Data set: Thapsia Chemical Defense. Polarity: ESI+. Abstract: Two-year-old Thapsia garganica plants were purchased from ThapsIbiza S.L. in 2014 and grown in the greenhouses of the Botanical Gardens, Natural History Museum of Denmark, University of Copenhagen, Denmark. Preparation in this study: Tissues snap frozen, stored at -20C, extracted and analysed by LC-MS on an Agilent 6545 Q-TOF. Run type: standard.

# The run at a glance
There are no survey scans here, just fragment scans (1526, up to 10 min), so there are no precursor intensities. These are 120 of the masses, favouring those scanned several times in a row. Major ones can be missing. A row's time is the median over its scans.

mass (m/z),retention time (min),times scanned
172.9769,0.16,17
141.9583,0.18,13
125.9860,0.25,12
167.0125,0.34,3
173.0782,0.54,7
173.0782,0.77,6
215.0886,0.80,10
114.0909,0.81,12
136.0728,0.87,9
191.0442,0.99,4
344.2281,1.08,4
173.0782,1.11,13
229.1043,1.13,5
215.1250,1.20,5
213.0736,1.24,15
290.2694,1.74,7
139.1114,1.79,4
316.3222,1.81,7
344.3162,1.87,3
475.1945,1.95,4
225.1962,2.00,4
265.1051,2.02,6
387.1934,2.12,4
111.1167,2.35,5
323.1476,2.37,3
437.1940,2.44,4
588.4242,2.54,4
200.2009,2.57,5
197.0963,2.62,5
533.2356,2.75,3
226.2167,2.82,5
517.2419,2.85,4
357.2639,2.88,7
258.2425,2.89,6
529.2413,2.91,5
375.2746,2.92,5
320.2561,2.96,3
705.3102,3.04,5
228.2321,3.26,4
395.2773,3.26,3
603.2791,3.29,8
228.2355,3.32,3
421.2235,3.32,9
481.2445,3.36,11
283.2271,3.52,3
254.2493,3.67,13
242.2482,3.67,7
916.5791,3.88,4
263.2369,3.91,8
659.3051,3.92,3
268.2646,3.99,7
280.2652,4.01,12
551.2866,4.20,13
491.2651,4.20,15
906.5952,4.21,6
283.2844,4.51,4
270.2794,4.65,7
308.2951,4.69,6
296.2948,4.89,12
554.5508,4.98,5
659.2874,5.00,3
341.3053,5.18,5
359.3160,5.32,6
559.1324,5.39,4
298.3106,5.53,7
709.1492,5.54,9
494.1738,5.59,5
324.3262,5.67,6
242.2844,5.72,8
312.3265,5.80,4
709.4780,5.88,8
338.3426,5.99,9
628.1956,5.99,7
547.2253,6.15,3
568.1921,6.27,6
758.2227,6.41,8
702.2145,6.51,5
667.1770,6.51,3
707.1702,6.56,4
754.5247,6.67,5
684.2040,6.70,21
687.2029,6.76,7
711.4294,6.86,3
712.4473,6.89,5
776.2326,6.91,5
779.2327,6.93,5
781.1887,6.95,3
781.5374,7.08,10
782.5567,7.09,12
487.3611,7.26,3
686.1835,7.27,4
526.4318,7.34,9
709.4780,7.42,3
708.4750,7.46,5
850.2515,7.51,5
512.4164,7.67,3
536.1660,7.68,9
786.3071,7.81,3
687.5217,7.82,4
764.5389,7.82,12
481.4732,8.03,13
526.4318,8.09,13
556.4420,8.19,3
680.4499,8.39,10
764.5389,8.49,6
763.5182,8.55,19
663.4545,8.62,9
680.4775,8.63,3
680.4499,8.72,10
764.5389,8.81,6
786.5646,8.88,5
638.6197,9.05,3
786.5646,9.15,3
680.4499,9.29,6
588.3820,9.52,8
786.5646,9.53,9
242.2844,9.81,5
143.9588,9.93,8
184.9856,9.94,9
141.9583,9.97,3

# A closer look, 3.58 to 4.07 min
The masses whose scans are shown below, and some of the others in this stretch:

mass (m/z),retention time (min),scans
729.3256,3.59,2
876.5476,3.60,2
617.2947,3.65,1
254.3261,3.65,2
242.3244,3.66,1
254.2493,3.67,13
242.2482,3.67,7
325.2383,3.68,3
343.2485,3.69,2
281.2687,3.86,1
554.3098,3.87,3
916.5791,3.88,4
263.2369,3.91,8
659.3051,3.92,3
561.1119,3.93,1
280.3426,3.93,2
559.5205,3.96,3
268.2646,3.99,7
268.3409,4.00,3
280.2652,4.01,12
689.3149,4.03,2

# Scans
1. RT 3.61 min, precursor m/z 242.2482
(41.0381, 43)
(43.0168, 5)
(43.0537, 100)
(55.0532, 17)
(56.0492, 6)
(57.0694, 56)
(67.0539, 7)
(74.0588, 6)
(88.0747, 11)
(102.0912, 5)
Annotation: C15H32NO+; most likely C15H31NO as [M+H]+. No structure assigned. Estimated probability 0.95.
Fragment ions:
  102.0912 C5H12NO+ (C10H20 lost)
  88.0747 C4H10NO+ (C11H22 lost)
  74.0588 C3H8NO+ (C12H24 lost)
  67.0539 C5H7+
  57.0694 C4H9+ (C11H23NO lost)
  56.0492 C3H6N+ (C12H26O lost)
  55.0532 C4H7+ (C11H25NO lost)
  43.0537 C3H7+ (C12H25NO lost)
  43.0168 C2H3O+ (C13H29N lost)
  41.0381 C3H5+

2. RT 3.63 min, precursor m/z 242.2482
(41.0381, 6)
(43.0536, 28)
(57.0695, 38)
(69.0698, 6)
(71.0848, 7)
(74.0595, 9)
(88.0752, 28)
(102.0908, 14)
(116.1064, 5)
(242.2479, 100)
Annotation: [M+H]+ of C15H31NO; a weak lead is Pentadecanamide, CCCCCCCCCCCCCCC(N)=O or something close to it. Estimated probability 0.51. Likely class: Fatty Acyls.
Fragment ions:
  242.2479 precursor
  116.1064 C6H14NO+ (C9H18 lost)
  102.0908 C5H12NO+ (C10H20 lost)
  88.0752 C4H10NO+ (C11H22 lost)
  74.0595 C3H8NO+ (C12H24 lost)
  71.0848 C5H11+ (C10H21NO lost)
  69.0698 C5H9+ (C10H23NO lost)
  57.0695 C4H9+ (C11H23NO lost)
  43.0536 C3H7+ (C12H25NO lost)
  41.0381 C3H5+

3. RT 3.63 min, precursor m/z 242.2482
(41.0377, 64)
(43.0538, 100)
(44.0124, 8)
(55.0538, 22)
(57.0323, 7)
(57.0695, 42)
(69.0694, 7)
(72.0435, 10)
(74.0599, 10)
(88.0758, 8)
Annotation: C15H32NO+; most likely C15H31NO as [M+H]+. No structure assigned. Estimated probability 0.95.
Fragment ions:
  88.0758 C4H10NO+ (C11H22 lost)
  74.0599 C3H8NO+ (C12H24 lost)
  72.0435 C3H6NO+ (C12H26 lost)
  69.0694 C5H9+ (C10H23NO lost)
  57.0695 C4H9+ (C11H23NO lost)
  57.0323 C3H5O+ (C12H27N lost)
  55.0538 C4H7+ (C11H25NO lost)
  44.0124 CH2NO+ (C14H30 lost)
  43.0538 C3H7+ (C12H25NO lost)
  41.0377 C3H5+

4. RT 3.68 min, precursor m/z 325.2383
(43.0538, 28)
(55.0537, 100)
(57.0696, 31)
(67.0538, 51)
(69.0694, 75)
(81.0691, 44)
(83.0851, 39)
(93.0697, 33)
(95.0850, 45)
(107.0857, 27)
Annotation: Composition C19H33O4+; not identified further. Estimated probability 0.99.
Fragment ions:
  107.0857 C8H11+
  95.0850 C7H11+
  93.0697 C7H9+
  83.0851 C6H11+
  81.0691 C6H9+
  69.0694 C5H9+
  67.0538 C5H7+
  57.0696 C4H9+
  55.0537 C4H7+
  43.0538 C3H7+

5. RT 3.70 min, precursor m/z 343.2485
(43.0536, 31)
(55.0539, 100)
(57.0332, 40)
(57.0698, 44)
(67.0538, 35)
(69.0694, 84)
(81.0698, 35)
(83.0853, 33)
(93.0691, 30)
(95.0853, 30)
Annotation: C19H35O5+; most likely C19H34O5 as [M+H]+. No structure assigned. A better scan would help confirm this. Estimated probability 0.74.
Fragment ions:
  95.0853 C7H11+
  93.0691 C7H9+
  83.0853 C6H11+
  81.0698 C6H9+
  69.0694 C5H9+
  67.0538 C5H7+
  57.0698 C4H9+
  57.0332 C3H5O+
  55.0539 C4H7+
  43.0536 C3H7+

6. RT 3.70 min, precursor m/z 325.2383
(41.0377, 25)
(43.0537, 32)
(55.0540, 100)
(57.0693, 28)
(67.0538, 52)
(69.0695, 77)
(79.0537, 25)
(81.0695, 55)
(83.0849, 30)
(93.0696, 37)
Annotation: Appears at about the same time as scan 5, and the two masses fit one molecule, C19H34O5, as [M+H]+ there and [M+H-H2O]+ here. That would make the ion C19H33O4+.
Fragment ions:
  93.0696 C7H9+
  83.0849 C6H11+
  81.0695 C6H9+
  79.0537 C6H7+
  69.0695 C5H9+
  67.0538 C5H7+
  57.0693 C4H9+
  55.0540 C4H7+
  43.0537 C3H7+
  41.0377 C3H5+

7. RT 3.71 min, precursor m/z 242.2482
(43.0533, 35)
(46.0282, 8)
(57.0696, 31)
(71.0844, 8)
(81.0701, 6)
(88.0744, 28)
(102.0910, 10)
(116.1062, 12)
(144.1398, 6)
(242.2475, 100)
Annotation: C15H32NO+; most likely C15H31NO as [M+H]+. No structure assigned. Estimated probability 0.95. Likely class: Fatty Acyls.
Fragment ions:
  242.2475 precursor
  116.1062 C6H14NO+ (C9H18 lost)
  102.0910 C5H12NO+ (C10H20 lost)
  88.0744 C4H10NO+ (C11H22 lost)
  81.0701 C6H9+
  71.0844 C5H11+ (C10H21NO lost)
  57.0696 C4H9+ (C11H23NO lost)
  46.0282 CH4NO+ (C14H28 lost)
  43.0533 C3H7+ (C12H25NO lost)
Candidates for C15H31NO [M+H]+, with the chance of each:
  Pentadecanamide, CCCCCCCCCCCCCCC(N)=O, p=0.53
  not listed, p=0.47

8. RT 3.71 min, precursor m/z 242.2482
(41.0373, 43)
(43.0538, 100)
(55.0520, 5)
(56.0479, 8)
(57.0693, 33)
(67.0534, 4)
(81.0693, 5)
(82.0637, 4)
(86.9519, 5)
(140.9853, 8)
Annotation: Composition C15H32NO+; not identified further. Estimated probability 0.96.
Fragment ions:
  82.0637 C5H8N+
  81.0693 C6H9+
  67.0534 C5H7+
  57.0693 C4H9+ (C11H23NO lost)
  43.0538 C3H7+ (C12H25NO lost)
  41.0373 C3H5+

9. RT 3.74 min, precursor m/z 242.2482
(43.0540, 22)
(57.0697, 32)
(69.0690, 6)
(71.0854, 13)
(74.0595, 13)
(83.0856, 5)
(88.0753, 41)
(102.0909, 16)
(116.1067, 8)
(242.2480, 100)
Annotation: [M+H]+ of C15H31NO; a weak lead is Pentadecanamide, CCCCCCCCCCCCCCC(N)=O or something close to it. Estimated probability 0.52. Likely class: Fatty Acyls.
Fragment ions:
  242.2480 precursor
  116.1067 C6H14NO+ (C9H18 lost)
  102.0909 C5H12NO+ (C10H20 lost)
  88.0753 C4H10NO+ (C11H22 lost)
  83.0856 C6H11+ (C9H21NO lost)
  74.0595 C3H8NO+ (C12H24 lost)
  71.0854 C5H11+ (C10H21NO lost)
  69.0690 C5H9+ (C10H23NO lost)
  57.0697 C4H9+ (C11H23NO lost)
  43.0540 C3H7+ (C12H25NO lost)
Candidates for C15H31NO [M+H]+, with the chance of each:
  Pentadecanamide, CCCCCCCCCCCCCCC(N)=O, p=0.29
  not listed, p=0.71

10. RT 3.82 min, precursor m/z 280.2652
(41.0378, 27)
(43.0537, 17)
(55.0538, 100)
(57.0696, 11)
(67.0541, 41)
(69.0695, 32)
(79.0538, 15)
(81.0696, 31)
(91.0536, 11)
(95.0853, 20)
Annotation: Composition C18H34NO+; not identified further. Estimated probability 1.00.
Fragment ions:
  95.0853 C7H11+ (C11H23NO lost)
  91.0536 C7H7+
  81.0696 C6H9+ (C12H25NO lost)
  79.0538 C6H7+
  69.0695 C5H9+
  67.0541 C5H7+
  57.0696 C4H9+
  55.0538 C4H7+
  43.0537 C3H7+
  41.0378 C3H5+

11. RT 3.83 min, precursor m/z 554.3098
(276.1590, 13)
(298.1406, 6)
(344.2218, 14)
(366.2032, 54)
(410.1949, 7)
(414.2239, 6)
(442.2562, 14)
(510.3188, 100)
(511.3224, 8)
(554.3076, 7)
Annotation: Precursor loses CO2 to 510.3188. Tentative formulas, best first: C32H44NO7+, score 0.20. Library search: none.

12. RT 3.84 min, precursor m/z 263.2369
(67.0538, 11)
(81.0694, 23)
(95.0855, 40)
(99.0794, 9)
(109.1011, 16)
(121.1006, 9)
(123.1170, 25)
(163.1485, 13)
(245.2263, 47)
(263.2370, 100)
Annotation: Composition C18H31O+; not identified further. Estimated probability 1.00. Likely class: Fatty Acyls.
Fragment ions:
  263.2370 precursor
  245.2263 C18H29+ (H2O lost)
  163.1485 C12H19+ (C6H12O lost)
  123.1170 C9H15+ (C9H16O lost)
  121.1006 C9H13+ (C9H18O lost)
  109.1011 C8H13+ (C10H18O lost)
  99.0794 C6H11O+ (C12H20 lost)
  95.0855 C7H11+ (C11H20O lost)
  81.0694 C6H9+ (C12H22O lost)
  67.0538 C5H7+ (C13H24O lost)

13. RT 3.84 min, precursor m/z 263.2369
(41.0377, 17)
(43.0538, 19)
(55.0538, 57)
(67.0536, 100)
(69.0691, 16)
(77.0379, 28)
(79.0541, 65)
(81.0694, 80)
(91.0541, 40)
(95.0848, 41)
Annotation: Composition C18H31O+; not identified further. Estimated probability 1.00. Likely class: Fatty Acyls.
Fragment ions:
  95.0848 C7H11+ (C11H20O lost)
  91.0541 C7H7+ (C11H24O lost)
  81.0694 C6H9+ (C12H22O lost)
  79.0541 C6H7+ (C12H24O lost)
  77.0379 C6H5+ (C12H26O lost)
  69.0691 C5H9+ (C13H22O lost)
  67.0536 C5H7+ (C13H24O lost)
  55.0538 C4H7+
  43.0538 C3H7+
  41.0377 C3H5+

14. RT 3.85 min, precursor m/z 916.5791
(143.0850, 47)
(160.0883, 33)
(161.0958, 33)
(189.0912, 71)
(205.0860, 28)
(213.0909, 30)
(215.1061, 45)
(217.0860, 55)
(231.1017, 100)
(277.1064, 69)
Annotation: Fragments with one fitting formula: 143.0850 C11H11+. Formula: undetermined. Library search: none.

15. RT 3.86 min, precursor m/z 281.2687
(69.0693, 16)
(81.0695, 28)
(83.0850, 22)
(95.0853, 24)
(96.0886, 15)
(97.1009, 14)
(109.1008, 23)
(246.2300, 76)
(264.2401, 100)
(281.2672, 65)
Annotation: Composition C18H34NO+; not identified further. What was isolated is the M+1 isotope of that ion.

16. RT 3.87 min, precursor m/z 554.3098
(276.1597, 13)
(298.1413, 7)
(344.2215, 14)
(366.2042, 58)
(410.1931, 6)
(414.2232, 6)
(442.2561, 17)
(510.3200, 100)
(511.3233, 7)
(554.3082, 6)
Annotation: Precursor loses CO2 to 510.3200. Tentative formulas, best first: C32H44NO7+, score 0.26. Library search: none.

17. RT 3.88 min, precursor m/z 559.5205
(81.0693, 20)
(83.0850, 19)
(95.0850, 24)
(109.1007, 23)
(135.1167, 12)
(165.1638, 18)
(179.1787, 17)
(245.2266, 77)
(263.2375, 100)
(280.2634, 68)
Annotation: Composition C36H67N2O2+; not identified further. Estimated probability 0.97.
Fragment ions:
  280.2634 C18H34NO+
  263.2375 C18H31O+
  245.2266 C18H29+
  179.1787 C13H23+
  165.1638 C12H21+
  135.1167 C10H15+
  109.1007 C8H13+
  95.0850 C7H11+
  83.0850 C6H11+
  81.0693 C6H9+

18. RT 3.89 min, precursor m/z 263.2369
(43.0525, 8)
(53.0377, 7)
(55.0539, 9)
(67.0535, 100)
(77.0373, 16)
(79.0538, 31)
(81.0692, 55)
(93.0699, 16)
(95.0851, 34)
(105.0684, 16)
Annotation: C18H31O+; most likely C18H30O as [M+H]+. No structure assigned. Estimated probability 0.80. Likely class: Fatty Acyls.
Fragment ions:
  95.0851 C7H11+ (C11H20O lost)
  93.0699 C7H9+ (C11H22O lost)
  81.0692 C6H9+ (C12H22O lost)
  79.0538 C6H7+ (C12H24O lost)
  77.0373 C6H5+ (C12H26O lost)
  67.0535 C5H7+ (C13H24O lost)
  55.0539 C4H7+
  53.0377 C4H5+

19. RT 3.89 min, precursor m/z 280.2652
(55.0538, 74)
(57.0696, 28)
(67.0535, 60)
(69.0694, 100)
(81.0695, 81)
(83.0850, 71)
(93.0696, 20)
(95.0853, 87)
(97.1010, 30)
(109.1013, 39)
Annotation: Composition C18H34NO+; not identified further. Estimated probability 1.00. Likely class: Fatty Acyls.
Fragment ions:
  109.1013 C8H13+ (C10H21NO lost)
  97.1010 C7H13+ (C11H21NO lost)
  95.0853 C7H11+ (C11H23NO lost)
  93.0696 C7H9+ (C11H25NO lost)
  83.0850 C6H11+ (C12H23NO lost)
  81.0695 C6H9+ (C12H25NO lost)
  69.0694 C5H9+
  67.0535 C5H7+
  57.0696 C4H9+
  55.0538 C4H7+

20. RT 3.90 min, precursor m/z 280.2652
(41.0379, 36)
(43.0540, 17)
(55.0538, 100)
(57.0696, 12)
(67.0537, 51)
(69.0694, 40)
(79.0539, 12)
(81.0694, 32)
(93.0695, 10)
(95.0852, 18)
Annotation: Composition C18H34NO+; not identified further. Estimated probability 1.00.
Fragment ions:
  95.0852 C7H11+ (C11H23NO lost)
  93.0695 C7H9+ (C11H25NO lost)
  81.0694 C6H9+ (C12H25NO lost)
  79.0539 C6H7+
  69.0694 C5H9+
  67.0537 C5H7+
  57.0696 C4H9+
  55.0538 C4H7+
  43.0540 C3H7+
  41.0379 C3H5+

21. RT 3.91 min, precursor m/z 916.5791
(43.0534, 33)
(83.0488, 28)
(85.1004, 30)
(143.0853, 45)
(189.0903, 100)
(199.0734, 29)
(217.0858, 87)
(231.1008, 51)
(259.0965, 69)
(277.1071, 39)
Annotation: Fragments with one fitting formula: 143.0853 C11H11+, 85.1004 C6H13+, 43.0534 C3H7+. Formula: undetermined. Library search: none.

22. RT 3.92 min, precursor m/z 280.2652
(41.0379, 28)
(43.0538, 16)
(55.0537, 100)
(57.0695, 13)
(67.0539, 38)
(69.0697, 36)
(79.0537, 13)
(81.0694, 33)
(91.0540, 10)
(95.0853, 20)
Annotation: Composition C18H34NO+; not identified further. Estimated probability 1.00.
Fragment ions:
  95.0853 C7H11+ (C11H23NO lost)
  91.0540 C7H7+
  81.0694 C6H9+ (C12H25NO lost)
  79.0537 C6H7+
  69.0697 C5H9+
  67.0539 C5H7+
  57.0695 C4H9+
  55.0537 C4H7+
  43.0538 C3H7+
  41.0379 C3H5+

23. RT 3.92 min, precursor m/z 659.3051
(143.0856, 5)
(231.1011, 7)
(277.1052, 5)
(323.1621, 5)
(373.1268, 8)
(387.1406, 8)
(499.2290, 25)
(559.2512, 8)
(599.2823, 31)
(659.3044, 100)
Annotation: C33H48NaO12+; most likely C33H48O12 as [M+Na]+. No structure assigned. Estimated probability 0.84. Likely class: Carboxylic acids and derivatives.
Fragment ions:
  659.3044 precursor
  231.1011 C14H15O3+
  143.0856 C11H11+
Candidates for C33H48O12 [M+Na]+, with the chance of each:
  CC=C(C)C(=O)OC1C(C)=C2C(C1OC(=O)CCCCCC)C(C)(OC(C)=O)CC(OC(=O)CCC)C1(O)C2OC(=O)C1(C)O (in silico), p=0.11
  CC=C(C)C(=O)OC1C(C)=C2C(C1OC(=O)CCCCCCC)C(C)(OC(C)=O)CC(OC(=O)CC)C1(O)C2OC(=O)C1(C)O, p=0.08
  CC=C(C)C(=O)OC1C(C)=C2C(C1OC(=O)CCCCC)C(C)(OC(C)=O)CC(OC(=O)CCC)C1(O)C2OC2OCOC21C, p=0.06
  not listed, p=0.75

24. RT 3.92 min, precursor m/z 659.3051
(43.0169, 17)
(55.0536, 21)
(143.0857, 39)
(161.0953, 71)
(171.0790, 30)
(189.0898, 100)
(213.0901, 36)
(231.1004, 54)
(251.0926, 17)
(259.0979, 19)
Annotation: C33H48NaO12+; most likely C33H48O12 as [M+Na]+. No structure assigned. A better scan would help confirm this. Estimated probability 0.80.
Fragment ions:
  251.0926 C13H15O5+
  231.1004 C14H15O3+
  213.0901 C14H13O2+
  189.0898 C12H13O2+
  171.0790 C12H11O+
  161.0953 C11H13O+
  143.0857 C11H11+
  55.0536 C4H7+
  43.0169 C2H3O+
Candidates for C33H48O12 [M+Na]+, with the chance of each:
  CC=C(C)C(=O)OC1C(C)=C2C(C1OC(=O)CCCCCC)C(C)(OC(C)=O)CC(OC(=O)CCC)C1(O)C2OC(=O)C1(C)O (in silico), p=0.08
  CC=C(C)C(=O)OC1C(C)=C2C(C1OC(=O)CCCCCCC)C(C)(OC(C)=O)CC(OC(=O)CC)C1(O)C2OC(=O)C1(C)O, p=0.06
  CC=C(C)C(=O)OC1C(C)=C2C(C1OC(=O)CCCCC)C(C)(OC(C)=O)CC(OC(=O)CCC)C1(O)C2OC2OCOC21C, p=0.04
  not listed, p=0.82

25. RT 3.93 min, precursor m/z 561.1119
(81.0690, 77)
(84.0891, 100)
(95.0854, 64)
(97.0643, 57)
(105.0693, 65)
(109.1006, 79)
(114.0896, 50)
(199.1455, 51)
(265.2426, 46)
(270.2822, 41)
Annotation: Tentative composition C26H26Cl2F2N2NaO4+. Estimated probability 0.51.
Fragment ions:
  109.1006 C8H13+
  105.0693 C8H9+
  97.0643 C6H9O+
  95.0854 C7H11+
  81.0690 C6H9+
Candidates for C26H26Cl2F2N2O4 [M+Na]+, with the chance of each:
  Cc1cc(OC(F)F)cc2c1cc(Cc1c(Cl)ccc(C(=O)N3CCC(C(=O)O)C(C)C3)c1Cl)n2C, p=0.08
  Cc1cc(OC(F)F)cc2c1cc(Cc1c(Cl)ccc(C(=O)N3CCC(CC(=O)O)CC3)c1Cl)n2C, p=0.04
  not listed, p=0.88

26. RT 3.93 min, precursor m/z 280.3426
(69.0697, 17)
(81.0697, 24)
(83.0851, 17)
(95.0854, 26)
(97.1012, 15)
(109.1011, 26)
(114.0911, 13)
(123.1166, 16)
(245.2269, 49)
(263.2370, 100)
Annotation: Fragments with one fitting formula: 69.0697 C5H9+. Formula: undetermined. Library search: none.

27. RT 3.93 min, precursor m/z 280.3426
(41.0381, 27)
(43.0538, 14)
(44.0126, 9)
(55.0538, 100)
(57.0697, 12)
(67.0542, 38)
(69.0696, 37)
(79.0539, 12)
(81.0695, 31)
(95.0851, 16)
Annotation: Fragments with one fitting formula: 79.0539 C6H7+, 69.0696 C5H9+, 67.0542 C5H7+, 57.0697 C4H9+, 55.0538 C4H7+, 43.0538 C3H7+, 41.0381 C3H5+. Formula: undetermined. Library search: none.

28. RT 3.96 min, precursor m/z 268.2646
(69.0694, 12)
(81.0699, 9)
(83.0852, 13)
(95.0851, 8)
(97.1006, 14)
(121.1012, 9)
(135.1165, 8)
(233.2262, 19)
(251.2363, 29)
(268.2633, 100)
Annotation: A weak lead: FA 17:1 amide, C17H33NO, [M+H]+. Estimated probability 0.58.
Fragment ions:
  268.2633 precursor
  251.2363 C17H31O+ (NH3 lost)
  233.2262 C17H29+ (H2O + NH3 lost)
  135.1165 C10H15+
  121.1012 C9H13+
  97.1006 C7H13+ (C10H21NO lost)
  95.0851 C7H11+ (C10H23NO lost)
  83.0852 C6H11+ (C11H23NO lost)
  81.0699 C6H9+ (C11H25NO lost)
  69.0694 C5H9+ (C12H25NO lost)

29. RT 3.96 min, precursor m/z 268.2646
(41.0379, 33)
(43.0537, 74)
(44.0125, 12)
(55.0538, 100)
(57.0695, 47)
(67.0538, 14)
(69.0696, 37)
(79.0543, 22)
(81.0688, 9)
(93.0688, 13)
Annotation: Composition C17H34NO+; not identified further. A better scan would help confirm this. Estimated probability 0.98.
Fragment ions:
  93.0688 C7H9+
  81.0688 C6H9+ (C11H25NO lost)
  79.0543 C6H7+
  69.0696 C5H9+ (C12H25NO lost)
  67.0538 C5H7+
  57.0695 C4H9+
  55.0538 C4H7+
  44.0125 CH2NO+
  43.0537 C3H7+
  41.0379 C3H5+

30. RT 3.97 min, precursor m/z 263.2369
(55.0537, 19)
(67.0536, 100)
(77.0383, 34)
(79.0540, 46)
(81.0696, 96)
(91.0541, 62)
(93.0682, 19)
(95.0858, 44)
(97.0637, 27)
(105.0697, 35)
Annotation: C18H31O+; most likely C18H30O as [M+H]+. No structure assigned. Estimated probability 0.80. Likely class: Fatty Acyls.
Fragment ions:
  105.0697 C8H9+ (C10H22O lost)
  97.0637 C6H9O+ (C12H22 lost)
  95.0858 C7H11+ (C11H20O lost)
  91.0541 C7H7+ (C11H24O lost)
  81.0696 C6H9+ (C12H22O lost)
  79.0540 C6H7+ (C12H24O lost)
  77.0383 C6H5+ (C12H26O lost)
  67.0536 C5H7+ (C13H24O lost)
  55.0537 C4H7+

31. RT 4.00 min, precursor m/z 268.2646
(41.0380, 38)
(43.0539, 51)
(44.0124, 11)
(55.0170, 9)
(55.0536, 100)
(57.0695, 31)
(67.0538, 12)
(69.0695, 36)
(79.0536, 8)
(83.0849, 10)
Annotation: Composition C17H34NO+; not identified further. A better scan would help confirm this. Estimated probability 0.96.
Fragment ions:
  83.0849 C6H11+ (C11H23NO lost)
  79.0536 C6H7+
  69.0695 C5H9+ (C12H25NO lost)
  67.0538 C5H7+
  57.0695 C4H9+
  55.0536 C4H7+
  55.0170 C3H3O+
  44.0124 CH2NO+
  43.0539 C3H7+
  41.0380 C3H5+

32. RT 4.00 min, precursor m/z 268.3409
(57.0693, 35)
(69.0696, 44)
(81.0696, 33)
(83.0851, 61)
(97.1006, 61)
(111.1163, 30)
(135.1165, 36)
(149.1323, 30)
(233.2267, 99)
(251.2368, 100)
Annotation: Fragments with one fitting formula: 57.0693 C4H9+. Formula: undetermined. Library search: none.

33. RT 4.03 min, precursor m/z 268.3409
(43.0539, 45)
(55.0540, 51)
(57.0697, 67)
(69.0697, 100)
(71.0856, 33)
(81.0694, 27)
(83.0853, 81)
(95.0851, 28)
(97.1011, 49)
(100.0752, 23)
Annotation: Fragments with one fitting formula: 57.0697 C4H9+, 55.0540 C4H7+, 43.0539 C3H7+. Formula: undetermined. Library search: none.

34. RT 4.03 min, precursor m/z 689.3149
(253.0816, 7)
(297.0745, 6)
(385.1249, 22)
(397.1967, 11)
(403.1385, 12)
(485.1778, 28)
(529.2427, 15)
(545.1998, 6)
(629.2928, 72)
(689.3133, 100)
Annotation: Precursor loses C2H4O2 to 629.2928. Tentative formulas, best first: C34H50NaO13+, score 0.08. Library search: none.

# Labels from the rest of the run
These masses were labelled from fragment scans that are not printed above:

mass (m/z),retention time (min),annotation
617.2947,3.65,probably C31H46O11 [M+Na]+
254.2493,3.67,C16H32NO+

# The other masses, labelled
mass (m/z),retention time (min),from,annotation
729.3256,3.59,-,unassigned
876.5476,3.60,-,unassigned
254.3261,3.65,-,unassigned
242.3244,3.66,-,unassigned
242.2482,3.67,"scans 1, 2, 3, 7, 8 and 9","tentatively Pentadecanamide or an isomer, C15H31NO [M+H]+"
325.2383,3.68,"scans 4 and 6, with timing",probably [M+H-H2O]+ of the molecule that gives 343.2485 (C19H34O5)
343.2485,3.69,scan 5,probably C19H34O5 [M+H]+
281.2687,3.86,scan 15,perhaps an isotope peak of C18H34NO+
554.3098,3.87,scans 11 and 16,unassigned
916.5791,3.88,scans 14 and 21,unassigned
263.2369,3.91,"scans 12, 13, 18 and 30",probably C18H30O [M+H]+
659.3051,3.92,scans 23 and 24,probably C33H48O12 [M+Na]+
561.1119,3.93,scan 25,tentatively C26H26Cl2F2N2NaO4+
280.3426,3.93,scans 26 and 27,unassigned
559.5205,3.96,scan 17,C36H67N2O2+
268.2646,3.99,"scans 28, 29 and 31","tentatively FA 17:1 amide, C17H33NO [M+H]+, usually a lab contaminant"
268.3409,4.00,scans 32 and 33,unassigned
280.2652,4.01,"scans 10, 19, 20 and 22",C18H34NO+
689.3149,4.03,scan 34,unassigned

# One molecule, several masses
- At 3.69 min, 2 masses probably come from one molecule, C19H34O5: 343.2485 [M+H]+ and 325.2383 [M+H-H2O]+.